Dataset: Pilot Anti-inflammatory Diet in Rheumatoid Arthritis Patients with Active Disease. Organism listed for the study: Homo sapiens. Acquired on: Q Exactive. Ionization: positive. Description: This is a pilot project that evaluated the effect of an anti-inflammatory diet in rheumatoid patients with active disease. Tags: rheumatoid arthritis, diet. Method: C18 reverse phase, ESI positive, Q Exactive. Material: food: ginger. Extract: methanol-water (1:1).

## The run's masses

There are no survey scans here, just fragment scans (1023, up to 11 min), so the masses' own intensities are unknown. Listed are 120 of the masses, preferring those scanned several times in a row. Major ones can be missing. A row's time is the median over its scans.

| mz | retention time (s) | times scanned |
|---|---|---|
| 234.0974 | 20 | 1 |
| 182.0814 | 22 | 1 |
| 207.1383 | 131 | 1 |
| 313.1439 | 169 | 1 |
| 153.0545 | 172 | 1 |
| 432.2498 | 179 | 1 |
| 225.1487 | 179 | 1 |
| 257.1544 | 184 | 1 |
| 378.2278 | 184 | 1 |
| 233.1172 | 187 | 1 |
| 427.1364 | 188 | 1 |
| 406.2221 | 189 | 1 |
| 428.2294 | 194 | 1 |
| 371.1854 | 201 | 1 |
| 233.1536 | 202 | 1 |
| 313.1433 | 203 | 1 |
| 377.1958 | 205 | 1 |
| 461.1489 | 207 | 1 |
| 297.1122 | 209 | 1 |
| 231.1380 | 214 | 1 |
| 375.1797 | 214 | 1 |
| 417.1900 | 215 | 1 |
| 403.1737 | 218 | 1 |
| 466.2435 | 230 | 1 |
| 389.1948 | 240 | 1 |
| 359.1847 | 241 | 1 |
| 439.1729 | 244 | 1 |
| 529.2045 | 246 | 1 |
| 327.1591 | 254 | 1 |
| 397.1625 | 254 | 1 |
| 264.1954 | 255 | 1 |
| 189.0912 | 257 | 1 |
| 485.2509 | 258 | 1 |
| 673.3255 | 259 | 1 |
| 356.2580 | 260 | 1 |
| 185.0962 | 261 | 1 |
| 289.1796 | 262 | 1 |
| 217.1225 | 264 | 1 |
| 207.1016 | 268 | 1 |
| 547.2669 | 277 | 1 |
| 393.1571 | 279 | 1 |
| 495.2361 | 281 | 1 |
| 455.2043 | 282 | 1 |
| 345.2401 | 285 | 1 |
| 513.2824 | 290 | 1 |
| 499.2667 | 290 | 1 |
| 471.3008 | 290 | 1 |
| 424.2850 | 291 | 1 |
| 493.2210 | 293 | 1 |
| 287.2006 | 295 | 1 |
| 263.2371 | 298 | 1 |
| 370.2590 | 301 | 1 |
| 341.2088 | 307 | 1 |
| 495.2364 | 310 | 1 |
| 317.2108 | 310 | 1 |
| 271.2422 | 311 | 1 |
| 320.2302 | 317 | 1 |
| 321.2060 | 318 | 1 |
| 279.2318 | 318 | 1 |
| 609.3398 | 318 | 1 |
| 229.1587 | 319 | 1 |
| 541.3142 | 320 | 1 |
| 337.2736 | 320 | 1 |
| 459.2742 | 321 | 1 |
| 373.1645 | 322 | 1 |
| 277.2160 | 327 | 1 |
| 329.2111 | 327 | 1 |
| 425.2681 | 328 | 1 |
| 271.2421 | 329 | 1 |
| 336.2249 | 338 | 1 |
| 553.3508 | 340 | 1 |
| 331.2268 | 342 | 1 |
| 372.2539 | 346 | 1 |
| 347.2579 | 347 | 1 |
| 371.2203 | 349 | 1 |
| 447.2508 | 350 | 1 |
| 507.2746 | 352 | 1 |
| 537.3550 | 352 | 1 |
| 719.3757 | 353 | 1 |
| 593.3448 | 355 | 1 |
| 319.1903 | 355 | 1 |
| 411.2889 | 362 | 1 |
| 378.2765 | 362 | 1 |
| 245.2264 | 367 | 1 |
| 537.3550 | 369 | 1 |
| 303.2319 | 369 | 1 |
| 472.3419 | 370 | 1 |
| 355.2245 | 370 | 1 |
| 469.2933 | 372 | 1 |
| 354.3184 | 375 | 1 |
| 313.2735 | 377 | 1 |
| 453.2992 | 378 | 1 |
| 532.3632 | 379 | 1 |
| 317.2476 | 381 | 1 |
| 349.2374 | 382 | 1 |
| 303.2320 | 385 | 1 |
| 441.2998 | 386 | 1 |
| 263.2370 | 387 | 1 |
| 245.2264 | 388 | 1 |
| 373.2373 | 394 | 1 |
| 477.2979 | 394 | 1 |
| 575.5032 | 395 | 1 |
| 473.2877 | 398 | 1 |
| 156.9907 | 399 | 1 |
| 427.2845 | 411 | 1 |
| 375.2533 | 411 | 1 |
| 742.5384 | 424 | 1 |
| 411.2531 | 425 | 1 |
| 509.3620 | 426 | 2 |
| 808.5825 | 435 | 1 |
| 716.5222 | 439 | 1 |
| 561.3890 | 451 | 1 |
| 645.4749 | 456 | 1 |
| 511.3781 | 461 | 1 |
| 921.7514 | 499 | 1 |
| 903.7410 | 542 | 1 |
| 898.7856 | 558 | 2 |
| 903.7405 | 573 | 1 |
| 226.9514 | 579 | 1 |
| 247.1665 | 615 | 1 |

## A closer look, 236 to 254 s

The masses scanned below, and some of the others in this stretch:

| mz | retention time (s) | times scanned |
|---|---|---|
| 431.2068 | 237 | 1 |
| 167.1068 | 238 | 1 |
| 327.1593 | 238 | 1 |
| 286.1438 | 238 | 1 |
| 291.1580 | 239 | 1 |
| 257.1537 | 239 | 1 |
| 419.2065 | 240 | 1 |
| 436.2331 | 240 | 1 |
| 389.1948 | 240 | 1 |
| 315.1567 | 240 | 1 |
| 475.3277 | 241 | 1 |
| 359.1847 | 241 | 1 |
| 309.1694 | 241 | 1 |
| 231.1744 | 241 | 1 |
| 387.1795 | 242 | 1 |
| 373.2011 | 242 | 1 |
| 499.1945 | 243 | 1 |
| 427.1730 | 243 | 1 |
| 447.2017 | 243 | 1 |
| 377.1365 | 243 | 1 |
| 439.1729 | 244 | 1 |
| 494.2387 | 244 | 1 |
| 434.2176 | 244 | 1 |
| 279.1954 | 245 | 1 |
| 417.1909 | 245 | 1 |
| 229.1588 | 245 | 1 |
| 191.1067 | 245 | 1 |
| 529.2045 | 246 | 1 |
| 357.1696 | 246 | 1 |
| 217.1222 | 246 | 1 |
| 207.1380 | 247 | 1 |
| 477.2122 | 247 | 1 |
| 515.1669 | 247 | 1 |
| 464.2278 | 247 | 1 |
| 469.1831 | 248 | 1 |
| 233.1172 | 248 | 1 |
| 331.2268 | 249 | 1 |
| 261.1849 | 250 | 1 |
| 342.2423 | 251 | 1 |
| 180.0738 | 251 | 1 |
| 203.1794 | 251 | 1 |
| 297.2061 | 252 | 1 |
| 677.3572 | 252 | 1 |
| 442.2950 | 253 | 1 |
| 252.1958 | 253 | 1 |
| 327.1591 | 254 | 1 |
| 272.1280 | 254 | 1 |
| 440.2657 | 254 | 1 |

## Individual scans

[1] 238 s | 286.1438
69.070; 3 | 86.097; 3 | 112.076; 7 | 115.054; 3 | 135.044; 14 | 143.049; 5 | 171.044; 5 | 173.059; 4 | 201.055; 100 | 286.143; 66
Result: C17H19NO3, seen as [M+H]+. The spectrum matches Piperine, O=C(C=CC=Cc1ccc2c(c1)OCO2)N1CCCCC1 (MSI level 2).
Assigned peaks:
m/z 86.097 C5H12N+ (piece *N1CCCCC1)
m/z 112.076 C6H10NO+ (piece *C(=O)N1CCCCC1)
m/z 115.054 C9H7+ (C8H13NO3 lost)
m/z 135.044 C8H7O2+ (C9H13NO lost)
m/z 143.049 C10H7O+ (C7H13NO2 lost)
m/z 171.044 C11H7O2+ (C6H13NO lost)
m/z 173.059 C11H9O2+ (piece *C=CC=Cc1ccc2c(c1)OCO2)
m/z 201.055 C12H9O3+ (piece *C(=O)C=CC=Cc1ccc2c(c1)OCO2)
m/z 286.143 C17H20NO3+ precursor

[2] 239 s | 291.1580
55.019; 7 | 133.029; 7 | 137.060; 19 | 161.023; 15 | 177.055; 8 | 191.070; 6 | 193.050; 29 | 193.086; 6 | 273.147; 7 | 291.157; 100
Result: Tentative formulas, best first: C12H24ClN4O2+, score 0.15.

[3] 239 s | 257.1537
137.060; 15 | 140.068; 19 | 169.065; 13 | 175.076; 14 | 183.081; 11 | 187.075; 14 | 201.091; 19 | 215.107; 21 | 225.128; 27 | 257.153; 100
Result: Best ion formula, uncertain: C17H21O2+. Confidence 0.76.
Assigned peaks:
m/z 169.065 C12H9O+ (C5H12O lost)
m/z 175.076 C11H11O2+ (C6H10 lost)
m/z 183.081 C13H11O+ (C4H10O lost)
m/z 187.075 C12H11O2+ (C5H10 lost)
m/z 201.091 C13H13O2+ (C4H8 lost)
m/z 215.107 C14H15O2+ (C3H6 lost)
m/z 225.128 C16H17O+ (CH4O lost)
m/z 257.153 C17H21O2+ precursor

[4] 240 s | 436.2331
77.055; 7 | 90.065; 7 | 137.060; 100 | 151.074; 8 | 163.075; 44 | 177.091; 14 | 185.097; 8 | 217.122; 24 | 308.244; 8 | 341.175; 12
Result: C23H34NO7+; most likely C23H30O7 as [M+NH4]+. No structure assigned. Confidence 0.97.
Chance of each structure for C23H30O7 [M+NH4]+:
COc1cc(CCC(O)CC(CCc2ccc(O)c(OC)c2)OC(C)=O)ccc1O: 0.44
none of these: 0.56
Assigned peaks:
m/z 163.075 C10H11O2+
m/z 177.091 C11H13O2+
m/z 185.097 C13H13O+
m/z 217.122 C14H17O2+
m/z 341.175 C21H25O4+

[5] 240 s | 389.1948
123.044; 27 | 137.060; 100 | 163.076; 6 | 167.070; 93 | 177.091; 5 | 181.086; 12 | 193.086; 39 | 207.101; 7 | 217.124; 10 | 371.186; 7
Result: C22H29O6+; most likely C22H28O6 as [M+H]+. No structure assigned. Confidence 0.72. Class: Diarylheptanoids.
Assigned peaks:
m/z 123.044 C7H7O2+
m/z 163.076 C10H11O2+
m/z 167.070 C9H11O3+
m/z 177.091 C11H13O2+
m/z 181.086 C10H13O3+
m/z 193.086 C11H13O3+ (C11H16O3 lost)
m/z 207.101 C12H15O3+ (C10H14O3 lost)
m/z 217.124 C14H17O2+ (C8H12O4 lost)
m/z 371.186 C22H27O5+ (H2O lost)

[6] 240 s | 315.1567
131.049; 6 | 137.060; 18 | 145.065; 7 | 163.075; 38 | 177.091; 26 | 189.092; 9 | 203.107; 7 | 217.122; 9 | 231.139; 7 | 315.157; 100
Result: Tentative formulas, best first: C12H28O7P+, score 0.25.

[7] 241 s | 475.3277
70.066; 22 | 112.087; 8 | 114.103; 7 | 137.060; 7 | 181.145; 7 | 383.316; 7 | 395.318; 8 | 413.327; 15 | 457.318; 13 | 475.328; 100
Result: Best ion formula, uncertain: C26H43N4O4+. Confidence 0.80.
Assigned peaks:
m/z 70.066 C4H8N+
m/z 112.087 C5H10N3+
m/z 114.103 C5H12N3+
m/z 181.145 C9H17N4+
m/z 457.318 C26H41N4O3+ (H2O lost)
m/z 475.328 C26H43N4O4+ precursor

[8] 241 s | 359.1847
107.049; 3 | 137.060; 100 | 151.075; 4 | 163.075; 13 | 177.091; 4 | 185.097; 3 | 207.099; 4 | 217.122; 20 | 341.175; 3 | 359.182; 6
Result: Composition C21H27O5+; not identified further. Confidence 1.00.
Assigned peaks:
m/z 163.075 C10H11O2+ (C11H16O3 lost)
m/z 177.091 C11H13O2+ (C10H14O3 lost)
m/z 217.122 C14H17O2+ (C7H10O3 lost)
m/z 359.182 C21H27O5+ precursor

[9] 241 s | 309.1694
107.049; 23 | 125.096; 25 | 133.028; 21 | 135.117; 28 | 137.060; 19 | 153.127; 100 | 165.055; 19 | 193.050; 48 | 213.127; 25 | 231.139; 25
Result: Best ion formula, uncertain: C17H25O5+. Confidence 0.89.
Assigned peaks:
m/z 107.049 C7H7O+
m/z 125.096 C8H13O+ (C9H12O4 lost)
m/z 133.028 C8H5O2+ (C9H20O3 lost)
m/z 135.117 C10H15+ (C7H10O5 lost)
m/z 153.127 C10H17O+ (C7H8O4 lost)
m/z 165.055 C9H9O3+ (C8H16O2 lost)
m/z 193.050 C10H9O4+ (C7H16O lost)
m/z 213.127 C15H17O+
m/z 231.139 C15H19O2+ (C2H6O3 lost)

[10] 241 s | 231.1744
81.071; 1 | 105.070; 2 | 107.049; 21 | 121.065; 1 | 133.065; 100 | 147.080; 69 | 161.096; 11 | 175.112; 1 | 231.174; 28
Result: Composition C16H23O+; not identified further. Confidence 1.00.
Assigned peaks:
m/z 107.049 C7H7O+ (C9H16 lost)
m/z 133.065 C9H9O+ (C7H14 lost)
m/z 147.080 C10H11O+ (C6H12 lost)
m/z 161.096 C11H13O+ (C5H10 lost)
m/z 231.174 C16H23O+ precursor

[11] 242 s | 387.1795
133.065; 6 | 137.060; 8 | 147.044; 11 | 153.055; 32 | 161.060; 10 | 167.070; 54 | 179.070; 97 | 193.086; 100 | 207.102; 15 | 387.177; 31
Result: Composition C22H27O6+; not identified further. Confidence 0.99.
Assigned peaks:
m/z 133.065 C9H9O+
m/z 147.044 C9H7O2+
m/z 153.055 C8H9O3+
m/z 161.060 C10H9O2+
m/z 167.070 C9H11O3+
m/z 179.070 C10H11O3+
m/z 193.086 C11H13O3+ (C11H14O3 lost)
m/z 207.102 C12H15O3+ (C10H12O3 lost)
m/z 387.177 C22H27O6+ precursor

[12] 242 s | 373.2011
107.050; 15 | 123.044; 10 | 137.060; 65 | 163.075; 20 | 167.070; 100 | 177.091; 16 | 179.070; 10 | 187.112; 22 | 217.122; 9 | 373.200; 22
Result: Composition C22H29O5+; not identified further. Confidence 0.99.
Assigned peaks:
m/z 107.050 C7H7O+
m/z 123.044 C7H7O2+
m/z 163.075 C10H11O2+
m/z 167.070 C9H11O3+
m/z 177.091 C11H13O2+ (C11H16O3 lost)
m/z 179.070 C10H11O3+ (C12H18O2 lost)
m/z 187.112 C13H15O+ (C9H14O4 lost)
m/z 217.122 C14H17O2+ (C8H12O3 lost)
m/z 373.200 C22H29O5+ precursor

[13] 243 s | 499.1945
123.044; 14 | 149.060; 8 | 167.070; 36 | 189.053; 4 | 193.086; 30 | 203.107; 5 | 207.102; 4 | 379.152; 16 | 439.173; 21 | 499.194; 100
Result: [M+Na]+ of C25H32O9; best candidate, uncertain: COc1cc(CCC(CC(CCc2ccc(O)c(O)c2)OC(C)=O)OC(C)=O)cc(OC)c1O. Confidence 0.64.
Chance of each structure for C25H32O9 [M+Na]+:
COc1cc(CCC(CC(CCc2ccc(O)c(O)c2)OC(C)=O)OC(C)=O)cc(OC)c1O: 0.64
none of these: 0.36
Assigned peaks:
m/z 123.044 C7H7O2+
m/z 149.060 C9H9O2+
m/z 167.070 C9H11O3+
m/z 189.053 C9H10NaO3+
m/z 193.086 C11H13O3+
m/z 203.107 C13H15O2+
m/z 207.102 C12H15O3+
m/z 379.152 C21H24NaO5+ (C4H8O4 lost)
m/z 439.173 C23H28NaO7+ (C2H4O2 lost)
m/z 499.194 C25H32NaO9+ precursor

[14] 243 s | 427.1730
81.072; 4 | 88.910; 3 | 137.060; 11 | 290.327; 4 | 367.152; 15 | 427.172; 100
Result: Composition C22H28NaO7+; not identified further. Confidence 0.98.
Chance of each structure for C22H28O7 [M+Na]+:
C=C1C(=O)C23CC1CCC2C12COC(O)C1C(C)(C)C(OC(C)=O)CC2OC3=O: 0.06
Isoadenolin J, C=C1C(=O)C23C(=CCC1C2O)C12COC3(O)C(O)C1C(C)(C)CCC2OC(C)=O: 0.04
none of these: 0.90
Assigned peaks:
m/z 367.152 C20H24NaO5+ (C2H4O2 lost)
m/z 427.172 C22H28NaO7+ precursor

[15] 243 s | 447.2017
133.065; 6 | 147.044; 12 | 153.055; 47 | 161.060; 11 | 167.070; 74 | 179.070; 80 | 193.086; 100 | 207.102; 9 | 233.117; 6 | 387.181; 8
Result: Composition C24H31O8+; not identified further. Confidence 0.99.
Assigned peaks:
m/z 133.065 C9H9O+
m/z 147.044 C9H7O2+
m/z 153.055 C8H9O3+
m/z 161.060 C10H9O2+
m/z 167.070 C9H11O3+
m/z 179.070 C10H11O3+
m/z 193.086 C11H13O3+
m/z 207.102 C12H15O3+
m/z 233.117 C14H17O3+
m/z 387.181 C22H27O6+ (C2H4O2 lost)

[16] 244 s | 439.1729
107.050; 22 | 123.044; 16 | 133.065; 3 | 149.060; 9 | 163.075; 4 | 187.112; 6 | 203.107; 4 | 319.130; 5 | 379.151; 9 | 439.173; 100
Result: [M+Na]+ of C23H28O7; best candidate, uncertain: CC(=O)OC(CCc1ccc(O)cc1)CC(CCc1ccc(O)c(O)c1)OC(C)=O. Confidence 0.59.
Chance of each structure for C23H28O7 [M+Na]+:
CC(=O)OC(CCc1ccc(O)cc1)CC(CCc1ccc(O)c(O)c1)OC(C)=O: 0.59
none of these: 0.41
Assigned peaks:
m/z 107.050 C7H7O+
m/z 123.044 C7H7O2+
m/z 133.065 C9H9O+
m/z 149.060 C9H9O2+
m/z 163.075 C10H11O2+
m/z 187.112 C13H15O+
m/z 203.107 C13H15O2+
m/z 319.130 C19H20NaO3+ (C4H8O4 lost)
m/z 379.151 C21H24NaO5+ (C2H4O2 lost)
m/z 439.173 C23H28NaO7+ precursor

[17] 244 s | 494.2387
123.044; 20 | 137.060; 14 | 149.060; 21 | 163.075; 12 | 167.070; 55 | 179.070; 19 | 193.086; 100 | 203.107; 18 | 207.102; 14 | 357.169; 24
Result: Comes out with scan 13, and the two masses fit one molecule, C25H32O9, as [M+Na]+ there and [M+NH4]+ here. Likely COc1cc(CCC(CC(CCc2ccc(O)c(O)c2)OC(C)=O)OC(C)=O)cc(OC)c1O (C25H32O9, [M+NH4]+). Confidence 0.80.
Chance of each structure for C25H32O9 [M+NH4]+:
COc1cc(CCC(CC(CCc2ccc(O)c(O)c2)OC(C)=O)OC(C)=O)cc(OC)c1O: 0.80
none of these: 0.20
Assigned peaks:
m/z 123.044 C7H7O2+ (piece *Cc1ccc(O)c(O)c1)
m/z 149.060 C9H9O2+
m/z 163.075 C10H11O2+
m/z 167.070 C9H11O3+ (piece *Cc1cc(OC)c(O)c(OC)c1)
m/z 179.070 C10H11O3+
m/z 193.086 C11H13O3+
m/z 203.107 C13H15O2+
m/z 207.102 C12H15O3+
m/z 357.169 C21H25O5+ (C4H11NO4 lost)

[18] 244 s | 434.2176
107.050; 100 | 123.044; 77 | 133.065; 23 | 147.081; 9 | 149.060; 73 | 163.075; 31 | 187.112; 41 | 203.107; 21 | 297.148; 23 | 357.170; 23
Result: Elutes with scan 16, and the two masses fit one molecule, C23H28O7, as [M+Na]+ there and [M+NH4]+ here. [M+NH4]+ of C23H28O7; best candidate, uncertain: CC(=O)OC(CCc1ccc(O)cc1)CC(CCc1ccc(O)c(O)c1)OC(C)=O. Confidence 0.65.
Chance of each structure for C23H28O7 [M+NH4]+:
CC(=O)OC(CCc1ccc(O)cc1)CC(CCc1ccc(O)c(O)c1)OC(C)=O: 0.65
none of these: 0.35
Assigned peaks:
m/z 107.050 C7H7O+
m/z 123.044 C7H7O2+
m/z 133.065 C9H9O+
m/z 147.081 C10H11O+
m/z 149.060 C9H9O2+
m/z 163.075 C10H11O2+
m/z 187.112 C13H15O+
m/z 203.107 C13H15O2+
m/z 297.148 C19H21O3+ (C4H11NO4 lost)
m/z 357.170 C21H25O5+ (C2H7NO2 lost)

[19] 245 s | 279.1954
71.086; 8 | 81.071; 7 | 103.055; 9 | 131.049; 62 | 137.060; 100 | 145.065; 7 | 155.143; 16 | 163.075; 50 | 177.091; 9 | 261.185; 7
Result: Composition C17H27O3+; not identified further. Confidence 1.00.
Assigned peaks:
m/z 71.086 C5H11+
m/z 81.071 C6H9+ (C11H18O3 lost)
m/z 103.055 C8H7+ (C9H20O3 lost)
m/z 131.049 C9H7O+
m/z 145.065 C10H9O+
m/z 155.143 C10H19O+ (C7H8O2 lost)
m/z 163.075 C10H11O2+ (C7H16O lost)
m/z 177.091 C11H13O2+ (C6H14O lost)
m/z 261.185 C17H25O2+ (H2O lost)

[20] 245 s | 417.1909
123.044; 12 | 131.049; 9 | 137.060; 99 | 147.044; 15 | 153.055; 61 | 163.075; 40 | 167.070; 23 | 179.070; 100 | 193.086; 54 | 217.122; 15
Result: Appears at about the same time as scan 16, and together they fit one molecule, C23H28O7, as [M+Na]+ there and [M+H]+ here. The ion is then C23H29O7+.
Assigned peaks:
m/z 123.044 C7H7O2+
m/z 131.049 C9H7O+
m/z 147.044 C9H7O2+
m/z 153.055 C8H9O3+
m/z 163.075 C10H11O2+
m/z 167.070 C9H11O3+
m/z 179.070 C10H11O3+
m/z 193.086 C11H13O3+
m/z 217.122 C14H17O2+

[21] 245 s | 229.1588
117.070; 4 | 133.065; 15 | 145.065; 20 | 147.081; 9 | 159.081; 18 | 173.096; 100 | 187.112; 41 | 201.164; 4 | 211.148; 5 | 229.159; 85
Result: Composition C16H21O+; not identified further. Confidence 0.99.
Assigned peaks:
m/z 117.070 C9H9+ (C7H12O lost)
m/z 133.065 C9H9O+ (C7H12 lost)
m/z 145.065 C10H9O+ (C6H12 lost)
m/z 147.081 C10H11O+ (C6H10 lost)
m/z 159.081 C11H11O+ (C5H10 lost)
m/z 173.096 C12H13O+ (C4H8 lost)
m/z 187.112 C13H15O+ (C3H6 lost)
m/z 201.164 C15H21+ (CO lost)
m/z 211.148 C16H19+ (H2O lost)
m/z 229.159 C16H21O+ precursor

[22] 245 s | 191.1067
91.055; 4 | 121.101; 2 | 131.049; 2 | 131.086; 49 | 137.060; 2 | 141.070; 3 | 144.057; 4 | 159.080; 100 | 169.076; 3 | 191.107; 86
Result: Composition C12H15O2+; not identified further. Confidence 1.00.
Assigned peaks:
m/z 91.055 C7H7+ (C5H8O2 lost)
m/z 131.086 C10H11+ (C2H4O2 lost)
m/z 159.080 C11H11O+ (CH4O lost)
m/z 191.107 C12H15O2+ precursor

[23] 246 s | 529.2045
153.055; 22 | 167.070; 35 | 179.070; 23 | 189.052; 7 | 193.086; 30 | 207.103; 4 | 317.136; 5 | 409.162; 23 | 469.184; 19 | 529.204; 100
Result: Tentatively COc1cc(CCC(CC(CCc2cc(OC)c(O)c(OC)c2)OC(C)=O)OC(C)=O)cc(O)c1O or a related isomer (C26H34O10, [M+Na]+). Confidence 0.51.
Chance of each structure for C26H34O10 [M+Na]+:
COc1cc(CCC(CC(CCc2cc(OC)c(O)c(OC)c2)OC(C)=O)OC(C)=O)cc(O)c1O: 0.40
none of these: 0.60
Assigned peaks:
m/z 153.055 C8H9O3+
m/z 167.070 C9H11O3+
m/z 179.070 C10H11O3+
m/z 189.052 C9H10NaO3+
m/z 193.086 C11H13O3+
m/z 207.103 C12H15O3+
m/z 317.136 C16H22NaO5+
m/z 409.162 C22H26NaO6+ (C4H8O4 lost)
m/z 469.184 C24H30NaO8+ (C2H4O2 lost)
m/z 529.204 C26H34NaO10+ precursor

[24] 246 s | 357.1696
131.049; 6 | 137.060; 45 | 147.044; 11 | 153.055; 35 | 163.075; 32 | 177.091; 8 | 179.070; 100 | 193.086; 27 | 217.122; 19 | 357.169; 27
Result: Composition C21H25O5+; not identified further. Confidence 1.00.
Assigned peaks:
m/z 131.049 C9H7O+
m/z 147.044 C9H7O2+
m/z 153.055 C8H9O3+
m/z 163.075 C10H11O2+ (C11H14O3 lost)
m/z 177.091 C11H13O2+ (C10H12O3 lost)
m/z 179.070 C10H11O3+ (C11H14O2 lost)
m/z 193.086 C11H13O3+ (C10H12O2 lost)
m/z 217.122 C14H17O2+ (C7H8O3 lost)
m/z 357.169 C21H25O5+ precursor

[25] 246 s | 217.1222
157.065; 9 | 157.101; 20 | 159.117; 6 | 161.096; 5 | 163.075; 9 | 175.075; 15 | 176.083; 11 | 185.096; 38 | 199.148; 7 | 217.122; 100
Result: Composition C14H17O2+; not identified further. Confidence 1.00.
Assigned peaks:
m/z 157.065 C11H9O+ (C3H8O lost)
m/z 157.101 C12H13+ (C2H4O2 lost)
m/z 159.117 C12H15+ (C2H2O2 lost)
m/z 161.096 C11H13O+ (C3H4O lost)
m/z 163.075 C10H11O2+ (C4H6 lost)
m/z 175.075 C11H11O2+ (C3H6 lost)
m/z 176.083 C11H12O2+•
m/z 185.096 C13H13O+ (CH4O lost)
m/z 217.122 C14H17O2+ precursor

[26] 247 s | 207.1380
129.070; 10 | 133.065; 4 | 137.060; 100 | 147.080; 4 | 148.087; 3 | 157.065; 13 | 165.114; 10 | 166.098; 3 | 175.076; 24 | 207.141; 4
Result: Composition C13H19O2+; not identified further. Confidence 0.99.
Assigned peaks:
m/z 129.070 C10H9+
m/z 147.080 C10H11O+ (C3H8O lost)

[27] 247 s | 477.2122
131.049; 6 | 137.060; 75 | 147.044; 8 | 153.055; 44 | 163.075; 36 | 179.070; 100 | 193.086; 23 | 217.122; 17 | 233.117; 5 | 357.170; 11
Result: Elutes with scan 17, and the two masses fit one molecule, C25H32O9, as [M+NH4]+ there and [M+H]+ here. That would make the ion C25H33O9+.
Chance of each structure for C25H32O9 [M+H]+:
COc1cc(CCC(CC(CCc2cc(O)c(O)c(OC)c2)OC(C)=O)OC(C)=O)ccc1O: 0.46
none of these: 0.54
Assigned peaks:
m/z 131.049 C9H7O+
m/z 147.044 C9H7O2+
m/z 153.055 C8H9O3+
m/z 163.075 C10H11O2+
m/z 179.070 C10H11O3+
m/z 193.086 C11H13O3+
m/z 217.122 C14H17O2+
m/z 233.117 C14H17O3+
m/z 357.170 C21H25O5+ (C4H8O4 lost)

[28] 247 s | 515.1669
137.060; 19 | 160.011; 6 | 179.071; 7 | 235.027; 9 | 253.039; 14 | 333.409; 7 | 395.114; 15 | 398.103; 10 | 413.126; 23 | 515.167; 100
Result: Appears at about the same time as scan 17, and together they fit one molecule, C25H32O9, as [M+NH4]+ there and [M+K]+ here. So this ion is probably C25H32KO9+.

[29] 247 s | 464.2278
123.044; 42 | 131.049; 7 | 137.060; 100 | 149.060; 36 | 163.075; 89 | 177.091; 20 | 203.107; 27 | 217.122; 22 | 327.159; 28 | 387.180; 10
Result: Tentatively COc1cc(CCC(CC(CCc2ccc(O)c(O)c2)OC(C)=O)OC(C)=O)ccc1O or a related isomer (C24H30O8, [M+NH4]+). Confidence 0.52.
Chance of each structure for C24H30O8 [M+NH4]+:
COc1cc(CCC(CC(CCc2ccc(O)c(O)c2)OC(C)=O)OC(C)=O)ccc1O: 0.28
none of these: 0.72
Assigned peaks:
m/z 123.044 C7H7O2+
m/z 131.049 C9H7O+
m/z 149.060 C9H9O2+
m/z 163.075 C10H11O2+
m/z 177.091 C11H13O2+
m/z 203.107 C13H15O2+
m/z 217.122 C14H17O2+
m/z 327.159 C20H23O4+ (C4H11NO4 lost)
m/z 387.180 C22H27O6+ (C2H7NO2 lost)

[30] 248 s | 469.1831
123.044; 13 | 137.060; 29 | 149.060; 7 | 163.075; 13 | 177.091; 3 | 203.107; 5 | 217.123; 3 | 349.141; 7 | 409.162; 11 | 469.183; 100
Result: Comes out with scan 29, and the two masses fit one molecule, C24H30O8, as [M+NH4]+ there and [M+Na]+ here. So this ion is probably C24H30NaO8+.
Assigned peaks:
m/z 123.044 C7H7O2+
m/z 149.060 C9H9O2+
m/z 163.075 C10H11O2+
m/z 177.091 C11H13O2+
m/z 203.107 C13H15O2+
m/z 217.123 C14H17O2+
m/z 349.141 C20H22NaO4+ (C4H8O4 lost)
m/z 409.162 C22H26NaO6+ (C2H4O2 lost)
m/z 469.183 C24H30NaO8+ precursor

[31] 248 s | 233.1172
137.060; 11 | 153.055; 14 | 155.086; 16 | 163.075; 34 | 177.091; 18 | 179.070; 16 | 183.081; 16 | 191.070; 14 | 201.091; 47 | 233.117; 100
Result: Composition C14H17O3+; not identified further. Possibly formed in the source. Confidence 1.00.
Assigned peaks:
m/z 153.055 C8H9O3+ (C6H8 lost)
m/z 155.086 C12H11+ (C2H6O3 lost)
m/z 163.075 C10H11O2+ (C4H6O lost)
m/z 177.091 C11H13O2+ (C3H4O lost)
m/z 179.070 C10H11O3+ (C4H6 lost)
m/z 183.081 C13H11O+
m/z 191.070 C11H11O3+ (C3H6 lost)
m/z 201.091 C13H13O2+ (CH4O lost)
m/z 233.117 C14H17O3+ precursor

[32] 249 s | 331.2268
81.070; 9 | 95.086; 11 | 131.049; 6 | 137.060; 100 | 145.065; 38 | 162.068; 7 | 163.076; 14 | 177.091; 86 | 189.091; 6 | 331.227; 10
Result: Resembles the [M+H-H2O]+ spectrum of 6-Gingerol (CCCCCC(O)CC(=O)CCc1ccc(O)c(OC)c1, m/z 277.1798); the precursor differs by +C4H6. 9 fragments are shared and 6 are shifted. Ion formula C21H31O3+. The link is tentative.
Assigned peaks:
m/z 131.049 C9H7O+
m/z 145.065 C10H9O+ (C11H22O2 lost)
m/z 163.076 C10H11O2+ (C11H20O lost)
m/z 177.091 C11H13O2+ (C10H18O lost)
m/z 189.091 C12H13O2+ (C9H18O lost)
m/z 331.227 C21H31O3+ precursor

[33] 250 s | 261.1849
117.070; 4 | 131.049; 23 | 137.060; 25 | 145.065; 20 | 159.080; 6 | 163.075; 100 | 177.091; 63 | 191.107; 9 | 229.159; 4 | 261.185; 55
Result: Composition C17H25O2+; not identified further. Confidence 1.00.
Assigned peaks:
m/z 131.049 C9H7O+ (C8H18O lost)
m/z 145.065 C10H9O+ (C7H16O lost)
m/z 159.080 C11H11O+ (C6H14O lost)
m/z 163.075 C10H11O2+ (C7H14 lost)
m/z 177.091 C11H13O2+ (C6H12 lost)
m/z 191.107 C12H15O2+ (C5H10 lost)
m/z 229.159 C16H21O+ (CH4O lost)
m/z 261.185 C17H25O2+ precursor

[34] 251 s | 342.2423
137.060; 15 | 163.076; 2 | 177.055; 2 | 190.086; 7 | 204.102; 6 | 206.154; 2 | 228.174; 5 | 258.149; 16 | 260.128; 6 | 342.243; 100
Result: Best ion formula, uncertain: C22H32NO2+. Confidence 0.89.
Chance of each structure for C22H31NO2 [M+H]+:
Desfesoterodine, CC(C)N(CCC(c1ccccc1)c1cc(CO)ccc1O)C(C)C: 0.23
none of these: 0.77
Assigned peaks:
m/z 163.076 C10H11O2+ (C12H21N lost)
m/z 190.086 C11H12NO2+ (C11H20 lost)
m/z 204.102 C12H14NO2+ (C10H18 lost)
m/z 206.154 C13H20NO+ (C9H12O lost)
m/z 258.149 C16H20NO2+ (C6H12 lost)
m/z 342.243 C22H32NO2+ precursor

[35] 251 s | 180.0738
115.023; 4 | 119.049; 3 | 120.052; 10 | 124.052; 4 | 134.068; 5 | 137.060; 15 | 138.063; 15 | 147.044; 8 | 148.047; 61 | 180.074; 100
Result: Precursor loses CH4O to 148.047, C2H2O to 138.063, C2H4O2 to 120.052.

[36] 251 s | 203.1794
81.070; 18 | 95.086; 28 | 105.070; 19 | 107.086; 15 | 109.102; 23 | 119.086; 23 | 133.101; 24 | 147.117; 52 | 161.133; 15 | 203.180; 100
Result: Composition C15H23+; not identified further. Confidence 1.00.
Assigned peaks:
m/z 81.070 C6H9+ (C9H14 lost)
m/z 95.086 C7H11+ (C8H12 lost)
m/z 105.070 C8H9+ (C7H14 lost)
m/z 107.086 C8H11+ (C7H12 lost)
m/z 109.102 C8H13+ (C7H10 lost)
m/z 119.086 C9H11+ (C6H12 lost)
m/z 133.101 C10H13+ (C5H10 lost)
m/z 147.117 C11H15+ (C4H8 lost)
m/z 161.133 C12H17+ (C3H6 lost)
m/z 203.180 C15H23+ precursor

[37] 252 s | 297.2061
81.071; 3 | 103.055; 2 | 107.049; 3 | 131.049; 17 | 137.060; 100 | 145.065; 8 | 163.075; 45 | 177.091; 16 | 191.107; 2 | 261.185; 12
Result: Tentatively [6]-Gingerdiol, CCCCCC(O)CC(O)CCc1ccc(O)c(OC)c1 or a related isomer (C17H28O4, [M+H]+). Confidence 0.53.
Assigned peaks:
m/z 131.049 C9H7O+
m/z 145.065 C10H9O+
m/z 163.075 C10H11O2+
m/z 261.185 C17H25O2+ (2 H2O lost)

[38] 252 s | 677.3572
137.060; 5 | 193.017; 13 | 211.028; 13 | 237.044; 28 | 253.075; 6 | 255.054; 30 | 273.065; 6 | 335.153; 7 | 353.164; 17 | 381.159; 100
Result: Tentative formulas, best first: C33H57O12S+, score 0.61. The first would be C33H56O12S as [M+H]+. Under C33H57O12S+: assigned ions: 381.159 C16H29O8S+, 353.164 C15H29O7S+, 335.153 C15H27O6S+, 273.065 C8H17O8S+, 255.054 C8H15O7S+, 253.075 C9H17O6S+, 237.044 C8H13O6S+, 211.028 C6H11O6S+, 193.017 C6H9O5S+.

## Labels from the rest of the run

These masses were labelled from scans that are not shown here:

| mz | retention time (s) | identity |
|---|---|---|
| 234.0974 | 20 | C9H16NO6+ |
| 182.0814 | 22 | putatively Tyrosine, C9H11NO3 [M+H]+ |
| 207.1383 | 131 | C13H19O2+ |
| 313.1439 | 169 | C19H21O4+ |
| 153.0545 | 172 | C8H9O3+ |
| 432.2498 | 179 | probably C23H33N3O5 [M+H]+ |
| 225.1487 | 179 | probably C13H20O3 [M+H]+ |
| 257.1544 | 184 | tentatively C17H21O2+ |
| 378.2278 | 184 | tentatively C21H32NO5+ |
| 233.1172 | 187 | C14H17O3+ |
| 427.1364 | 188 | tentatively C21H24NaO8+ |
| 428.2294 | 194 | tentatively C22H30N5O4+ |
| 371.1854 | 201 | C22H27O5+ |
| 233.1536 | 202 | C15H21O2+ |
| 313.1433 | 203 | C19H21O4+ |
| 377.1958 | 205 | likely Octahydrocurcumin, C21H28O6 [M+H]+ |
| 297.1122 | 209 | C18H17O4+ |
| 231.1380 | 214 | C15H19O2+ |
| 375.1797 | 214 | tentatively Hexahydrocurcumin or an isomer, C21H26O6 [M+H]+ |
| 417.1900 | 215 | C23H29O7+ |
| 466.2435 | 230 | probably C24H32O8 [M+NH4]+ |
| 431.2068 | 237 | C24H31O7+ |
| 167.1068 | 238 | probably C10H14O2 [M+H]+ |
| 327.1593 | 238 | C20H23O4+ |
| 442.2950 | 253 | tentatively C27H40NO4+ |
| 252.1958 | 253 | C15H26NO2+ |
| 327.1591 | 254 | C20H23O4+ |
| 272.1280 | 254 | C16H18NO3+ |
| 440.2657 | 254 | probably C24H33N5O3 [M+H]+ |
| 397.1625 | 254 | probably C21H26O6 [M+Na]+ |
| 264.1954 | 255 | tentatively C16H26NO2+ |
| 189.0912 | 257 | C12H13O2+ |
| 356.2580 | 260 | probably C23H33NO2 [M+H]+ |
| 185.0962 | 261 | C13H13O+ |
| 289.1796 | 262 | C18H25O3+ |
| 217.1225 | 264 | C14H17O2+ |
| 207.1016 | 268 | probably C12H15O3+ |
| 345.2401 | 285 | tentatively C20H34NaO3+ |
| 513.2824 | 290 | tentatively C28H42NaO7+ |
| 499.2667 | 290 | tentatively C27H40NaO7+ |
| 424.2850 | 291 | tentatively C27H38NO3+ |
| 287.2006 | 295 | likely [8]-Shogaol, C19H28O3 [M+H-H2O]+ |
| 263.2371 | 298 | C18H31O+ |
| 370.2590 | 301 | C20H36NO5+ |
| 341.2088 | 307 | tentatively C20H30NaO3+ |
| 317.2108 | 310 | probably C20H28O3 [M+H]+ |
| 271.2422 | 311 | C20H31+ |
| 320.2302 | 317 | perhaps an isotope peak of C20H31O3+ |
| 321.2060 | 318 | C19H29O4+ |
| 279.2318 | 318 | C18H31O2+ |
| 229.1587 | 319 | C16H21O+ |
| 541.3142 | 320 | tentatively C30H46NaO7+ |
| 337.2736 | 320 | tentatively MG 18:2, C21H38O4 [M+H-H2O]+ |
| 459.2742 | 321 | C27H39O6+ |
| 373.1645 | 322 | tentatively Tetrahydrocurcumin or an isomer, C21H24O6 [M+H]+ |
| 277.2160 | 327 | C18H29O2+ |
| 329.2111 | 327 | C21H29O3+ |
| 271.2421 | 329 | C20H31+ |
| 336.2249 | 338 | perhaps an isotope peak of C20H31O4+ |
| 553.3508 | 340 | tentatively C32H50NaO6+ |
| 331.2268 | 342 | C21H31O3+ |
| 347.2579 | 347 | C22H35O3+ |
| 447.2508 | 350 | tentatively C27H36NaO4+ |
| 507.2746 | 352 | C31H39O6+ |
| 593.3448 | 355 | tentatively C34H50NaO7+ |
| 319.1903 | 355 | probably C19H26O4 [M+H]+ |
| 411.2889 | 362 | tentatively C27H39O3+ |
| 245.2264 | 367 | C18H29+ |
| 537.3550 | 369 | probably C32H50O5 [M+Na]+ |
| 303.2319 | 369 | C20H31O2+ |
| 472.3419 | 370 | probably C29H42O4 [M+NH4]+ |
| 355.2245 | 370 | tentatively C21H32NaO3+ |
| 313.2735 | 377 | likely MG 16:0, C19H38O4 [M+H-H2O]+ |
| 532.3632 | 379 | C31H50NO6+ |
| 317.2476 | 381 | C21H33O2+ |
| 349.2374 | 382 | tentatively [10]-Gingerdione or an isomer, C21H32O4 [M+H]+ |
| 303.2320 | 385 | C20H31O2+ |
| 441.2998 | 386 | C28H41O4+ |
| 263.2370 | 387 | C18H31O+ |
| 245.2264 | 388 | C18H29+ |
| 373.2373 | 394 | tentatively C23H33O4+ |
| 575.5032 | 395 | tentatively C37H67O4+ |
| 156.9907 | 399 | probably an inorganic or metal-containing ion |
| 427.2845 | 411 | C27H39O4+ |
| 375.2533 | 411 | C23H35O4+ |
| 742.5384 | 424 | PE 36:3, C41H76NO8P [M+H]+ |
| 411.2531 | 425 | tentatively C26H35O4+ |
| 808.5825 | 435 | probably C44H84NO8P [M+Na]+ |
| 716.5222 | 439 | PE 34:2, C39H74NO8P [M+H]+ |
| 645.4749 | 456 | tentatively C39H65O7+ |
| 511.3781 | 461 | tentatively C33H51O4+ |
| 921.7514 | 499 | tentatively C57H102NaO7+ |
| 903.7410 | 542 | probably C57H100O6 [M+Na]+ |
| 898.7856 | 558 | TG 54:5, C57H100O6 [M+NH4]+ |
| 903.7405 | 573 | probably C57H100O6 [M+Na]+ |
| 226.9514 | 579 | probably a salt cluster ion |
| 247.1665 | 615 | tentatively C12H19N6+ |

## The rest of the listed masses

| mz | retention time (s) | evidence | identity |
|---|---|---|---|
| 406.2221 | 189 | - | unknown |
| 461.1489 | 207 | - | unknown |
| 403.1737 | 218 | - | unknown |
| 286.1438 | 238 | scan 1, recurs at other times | putatively Piperine, C17H19NO3 [M+H]+ (perhaps background, or a peak's tail) |
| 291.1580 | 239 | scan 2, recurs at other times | unknown (perhaps background, or a peak's tail) |
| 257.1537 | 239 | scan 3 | tentatively C17H21O2+ |
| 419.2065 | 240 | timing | probably [M+H]+ of the molecule that gives 436.2331 (C23H30O7) |
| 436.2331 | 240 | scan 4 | probably C23H30O7 [M+NH4]+ |
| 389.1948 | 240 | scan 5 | probably C22H28O6 [M+H]+ |
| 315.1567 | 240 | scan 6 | unknown |
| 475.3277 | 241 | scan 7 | tentatively C26H43N4O4+ |
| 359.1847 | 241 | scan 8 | C21H27O5+ |
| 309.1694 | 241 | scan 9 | tentatively C17H25O5+ |
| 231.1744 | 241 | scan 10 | C16H23O+ |
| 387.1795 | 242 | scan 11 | C22H27O6+ |
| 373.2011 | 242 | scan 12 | C22H29O5+ |
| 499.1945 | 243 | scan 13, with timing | probably [M+Na]+ of the molecule that gives 494.2387 (C25H32O9) |
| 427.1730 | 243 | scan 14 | C22H28NaO7+ |
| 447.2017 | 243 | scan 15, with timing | probably [M+H]+ of the molecule that gives 464.2278 (C24H30O8) |
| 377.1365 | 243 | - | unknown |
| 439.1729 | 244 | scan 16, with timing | probably [M+Na]+ of the molecule that gives 434.2176 (C23H28O7) |
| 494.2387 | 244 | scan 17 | likely COc1cc(CCC(CC(CCc2ccc(O)c(O)c2)OC(C)=O)OC(C)=O)cc(OC)c1O, C25H32O9 [M+NH4]+ |
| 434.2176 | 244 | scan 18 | tentatively CC(=O)OC(CCc1ccc(O)cc1)CC(CCc1ccc(O)c(O)c1)OC(C)=O, C23H28O7 [M+NH4]+ |
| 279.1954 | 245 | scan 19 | C17H27O3+ |
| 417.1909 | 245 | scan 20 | C23H29O7+ |
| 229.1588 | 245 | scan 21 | C16H21O+ |
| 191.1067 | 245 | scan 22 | C12H15O2+ |
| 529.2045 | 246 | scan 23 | tentatively COc1cc(CCC(CC(CCc2cc(OC)c(O)c(OC)c2)OC(C)=O)OC(C)=O)cc(O)c1O or an isomer, C26H34O10 [M+Na]+ |
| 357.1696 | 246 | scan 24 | C21H25O5+ |
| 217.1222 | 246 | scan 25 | C14H17O2+ |
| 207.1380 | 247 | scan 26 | C13H19O2+ |
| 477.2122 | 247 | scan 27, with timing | probably [M+H]+ of the molecule that gives 494.2387 (C25H32O9) |
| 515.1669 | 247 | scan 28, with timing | probably [M+K]+ of the molecule that gives 494.2387 (C25H32O9) |
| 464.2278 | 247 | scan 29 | tentatively COc1cc(CCC(CC(CCc2ccc(O)c(O)c2)OC(C)=O)OC(C)=O)ccc1O or an isomer, C24H30O8 [M+NH4]+ |
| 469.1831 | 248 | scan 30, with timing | probably [M+Na]+ of the molecule that gives 464.2278 (C24H30O8) |
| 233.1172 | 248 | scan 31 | C14H17O3+ |
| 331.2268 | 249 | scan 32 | C21H31O3+ |
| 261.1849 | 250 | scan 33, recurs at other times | C17H25O2+ (perhaps background, or a peak's tail) |
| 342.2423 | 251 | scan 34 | tentatively C22H32NO2+ |
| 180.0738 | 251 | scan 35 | unknown |
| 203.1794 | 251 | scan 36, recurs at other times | C15H23+ (perhaps background, or a peak's tail) |
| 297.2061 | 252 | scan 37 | tentatively [6]-Gingerdiol or an isomer, C17H28O4 [M+H]+ |
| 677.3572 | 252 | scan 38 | unknown |
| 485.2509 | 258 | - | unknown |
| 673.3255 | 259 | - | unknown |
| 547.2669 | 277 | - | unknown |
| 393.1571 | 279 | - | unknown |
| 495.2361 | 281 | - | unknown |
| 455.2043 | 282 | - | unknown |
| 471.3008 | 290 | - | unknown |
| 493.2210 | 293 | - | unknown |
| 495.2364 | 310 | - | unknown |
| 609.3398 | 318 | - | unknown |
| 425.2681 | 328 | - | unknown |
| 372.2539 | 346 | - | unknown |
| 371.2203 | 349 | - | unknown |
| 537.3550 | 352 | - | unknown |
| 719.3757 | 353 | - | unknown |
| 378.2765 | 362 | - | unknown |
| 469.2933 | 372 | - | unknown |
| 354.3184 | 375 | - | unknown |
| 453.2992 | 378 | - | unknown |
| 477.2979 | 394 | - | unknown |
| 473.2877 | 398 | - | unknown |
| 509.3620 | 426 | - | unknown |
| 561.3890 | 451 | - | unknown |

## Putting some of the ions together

- At 240 s, 2 masses probably come from one molecule, C23H30O7: 436.2331 [M+NH4]+ and 419.2065 [M+H]+.
- At 244 s, 4 masses probably come from one molecule, likely COc1cc(CCC(CC(CCc2ccc(O)c(O)c2)OC(C)=O)OC(C)=O)cc(OC)c1O (C25H32O9): 494.2387 [M+NH4]+, 477.2122 [M+H]+, 499.1945 [M+Na]+ and 515.1669 [M+K]+.
- At 244 s, 2 masses probably come from one molecule, tentatively CC(=O)OC(CCc1ccc(O)cc1)CC(CCc1ccc(O)c(O)c1)OC(C)=O (C23H28O7): 434.2176 [M+NH4]+ and 439.1729 [M+Na]+.
- At 247 s, 3 masses probably come from one molecule, tentatively COc1cc(CCC(CC(CCc2ccc(O)c(O)c2)OC(C)=O)OC(C)=O)ccc1O or an isomer (C24H30O8): 464.2278 [M+NH4]+, 447.2017 [M+H]+ and 469.1831 [M+Na]+.